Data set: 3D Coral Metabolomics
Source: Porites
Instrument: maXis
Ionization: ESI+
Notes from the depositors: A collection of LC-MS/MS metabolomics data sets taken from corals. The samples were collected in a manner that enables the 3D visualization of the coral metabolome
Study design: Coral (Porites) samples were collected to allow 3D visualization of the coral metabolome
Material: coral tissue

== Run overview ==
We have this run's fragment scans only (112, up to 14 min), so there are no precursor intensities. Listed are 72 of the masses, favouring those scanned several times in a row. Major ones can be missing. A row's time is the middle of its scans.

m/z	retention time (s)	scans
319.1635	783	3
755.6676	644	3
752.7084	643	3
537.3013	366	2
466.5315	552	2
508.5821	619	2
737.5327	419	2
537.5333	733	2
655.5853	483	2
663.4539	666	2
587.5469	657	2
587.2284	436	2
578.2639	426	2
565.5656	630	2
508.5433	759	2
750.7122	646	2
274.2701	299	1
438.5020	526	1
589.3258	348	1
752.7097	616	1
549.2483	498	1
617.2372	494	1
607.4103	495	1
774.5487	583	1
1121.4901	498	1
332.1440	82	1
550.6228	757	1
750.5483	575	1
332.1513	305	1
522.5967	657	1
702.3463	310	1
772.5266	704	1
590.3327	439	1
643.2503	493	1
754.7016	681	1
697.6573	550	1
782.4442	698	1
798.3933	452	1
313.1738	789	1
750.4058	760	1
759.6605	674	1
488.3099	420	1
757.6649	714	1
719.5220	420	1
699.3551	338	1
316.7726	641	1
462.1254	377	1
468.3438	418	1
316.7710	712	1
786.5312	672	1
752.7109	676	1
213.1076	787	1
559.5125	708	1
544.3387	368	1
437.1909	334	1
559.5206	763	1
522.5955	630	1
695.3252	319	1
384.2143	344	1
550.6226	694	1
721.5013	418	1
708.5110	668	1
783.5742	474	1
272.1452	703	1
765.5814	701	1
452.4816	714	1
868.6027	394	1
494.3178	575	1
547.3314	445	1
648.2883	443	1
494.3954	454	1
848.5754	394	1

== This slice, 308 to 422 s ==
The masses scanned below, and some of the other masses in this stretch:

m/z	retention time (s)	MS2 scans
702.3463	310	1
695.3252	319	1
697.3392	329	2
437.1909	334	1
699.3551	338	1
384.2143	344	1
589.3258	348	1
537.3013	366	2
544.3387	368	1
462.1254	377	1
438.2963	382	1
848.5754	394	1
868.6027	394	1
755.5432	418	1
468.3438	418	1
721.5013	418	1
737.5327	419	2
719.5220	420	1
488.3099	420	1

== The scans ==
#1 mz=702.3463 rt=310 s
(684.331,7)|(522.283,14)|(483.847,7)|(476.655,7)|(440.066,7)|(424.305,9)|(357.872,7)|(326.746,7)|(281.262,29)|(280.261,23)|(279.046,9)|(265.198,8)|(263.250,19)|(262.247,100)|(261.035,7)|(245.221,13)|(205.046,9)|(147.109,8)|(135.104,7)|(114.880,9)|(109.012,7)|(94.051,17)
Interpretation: Precursor loses C6H12O6 to 522.283.

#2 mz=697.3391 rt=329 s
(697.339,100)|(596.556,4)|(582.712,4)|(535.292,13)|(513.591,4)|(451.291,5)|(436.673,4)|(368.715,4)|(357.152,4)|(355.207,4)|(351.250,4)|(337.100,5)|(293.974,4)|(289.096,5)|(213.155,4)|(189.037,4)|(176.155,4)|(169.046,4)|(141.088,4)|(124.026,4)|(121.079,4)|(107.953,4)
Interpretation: Ion formula probably C33H54NaO14+.

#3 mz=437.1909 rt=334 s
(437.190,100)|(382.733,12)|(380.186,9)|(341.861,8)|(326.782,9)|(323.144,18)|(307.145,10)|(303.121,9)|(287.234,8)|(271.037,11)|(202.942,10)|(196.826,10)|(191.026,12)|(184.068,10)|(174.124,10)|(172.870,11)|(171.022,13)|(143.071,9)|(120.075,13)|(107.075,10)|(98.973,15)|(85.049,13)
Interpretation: Ion formula probably C24H30NaO6+. This ion alone may not settle the call.

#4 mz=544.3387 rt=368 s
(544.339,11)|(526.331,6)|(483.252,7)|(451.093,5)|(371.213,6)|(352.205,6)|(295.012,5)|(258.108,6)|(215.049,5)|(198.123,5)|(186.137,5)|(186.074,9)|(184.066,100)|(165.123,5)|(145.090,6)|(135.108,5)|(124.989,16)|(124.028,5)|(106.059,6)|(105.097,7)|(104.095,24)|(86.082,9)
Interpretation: Ion formula C28H51NO7P+; adduct and structure open. This scan alone may not settle the call.
Peaks:
352.205: C19H31NO3P+
526.331: C28H49NO6P+
544.339: C28H51NO7P+ (precursor)

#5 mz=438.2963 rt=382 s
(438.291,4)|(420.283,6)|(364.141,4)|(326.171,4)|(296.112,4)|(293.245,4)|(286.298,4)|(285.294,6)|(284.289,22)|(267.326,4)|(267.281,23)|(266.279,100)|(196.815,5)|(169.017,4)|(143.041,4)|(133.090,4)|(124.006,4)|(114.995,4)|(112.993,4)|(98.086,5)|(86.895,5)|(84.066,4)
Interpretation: Ion formula C21H45NO6P+; adduct and structure open.

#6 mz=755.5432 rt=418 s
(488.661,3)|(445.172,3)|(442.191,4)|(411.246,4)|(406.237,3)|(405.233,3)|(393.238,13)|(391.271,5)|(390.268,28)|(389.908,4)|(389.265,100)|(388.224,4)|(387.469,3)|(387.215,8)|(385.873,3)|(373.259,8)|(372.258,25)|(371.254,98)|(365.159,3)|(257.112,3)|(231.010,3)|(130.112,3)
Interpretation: Ion formula probably C44H76NaO8+.
Peaks:
371.254: C22H36NaO3+
389.265: C22H38NaO4+
393.238: C24H34NaO3+

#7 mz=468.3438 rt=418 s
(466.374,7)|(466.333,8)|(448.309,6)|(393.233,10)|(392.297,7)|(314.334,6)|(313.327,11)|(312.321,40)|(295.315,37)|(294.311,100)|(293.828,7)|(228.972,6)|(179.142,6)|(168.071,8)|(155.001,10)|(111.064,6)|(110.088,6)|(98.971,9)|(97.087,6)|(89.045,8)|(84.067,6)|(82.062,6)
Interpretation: Ion formula probably C23H51NO6P+.

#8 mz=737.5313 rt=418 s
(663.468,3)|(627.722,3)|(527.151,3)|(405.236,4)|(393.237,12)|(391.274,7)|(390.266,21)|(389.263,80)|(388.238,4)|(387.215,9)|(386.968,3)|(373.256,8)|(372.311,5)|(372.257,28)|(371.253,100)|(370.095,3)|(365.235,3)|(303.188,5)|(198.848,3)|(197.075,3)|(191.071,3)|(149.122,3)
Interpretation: Formula candidates: C41H73N2O9+, score 0.09.

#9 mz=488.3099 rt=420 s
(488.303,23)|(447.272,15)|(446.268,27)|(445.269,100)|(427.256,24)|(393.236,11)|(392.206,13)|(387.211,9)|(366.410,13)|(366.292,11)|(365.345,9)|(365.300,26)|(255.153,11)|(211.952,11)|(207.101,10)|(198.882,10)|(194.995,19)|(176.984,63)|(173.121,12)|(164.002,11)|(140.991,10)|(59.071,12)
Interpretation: A weak lead: LPE O-18:1, C23H48NO6P, [M+Na]+.
Peaks:
365.300: C21H42NaO3+
393.236: C17H39NaO6P+
427.256: C21H41NaO5P+
445.269: C21H43NaO6P+

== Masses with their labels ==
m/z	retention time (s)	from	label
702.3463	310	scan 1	no label
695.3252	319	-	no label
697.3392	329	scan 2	tentatively C33H54NaO14+
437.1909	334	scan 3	tentatively C24H30NaO6+
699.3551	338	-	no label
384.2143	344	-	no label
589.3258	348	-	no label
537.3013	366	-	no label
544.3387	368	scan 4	probably C28H51NO7P+
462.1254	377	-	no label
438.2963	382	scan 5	probably C21H45NO6P+
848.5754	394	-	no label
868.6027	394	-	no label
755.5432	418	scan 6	tentatively C44H76NaO8+
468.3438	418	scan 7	tentatively C23H51NO6P+
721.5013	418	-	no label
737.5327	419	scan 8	no label
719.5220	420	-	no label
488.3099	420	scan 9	tentatively LPE O-18:1, C23H48NO6P [M+Na]+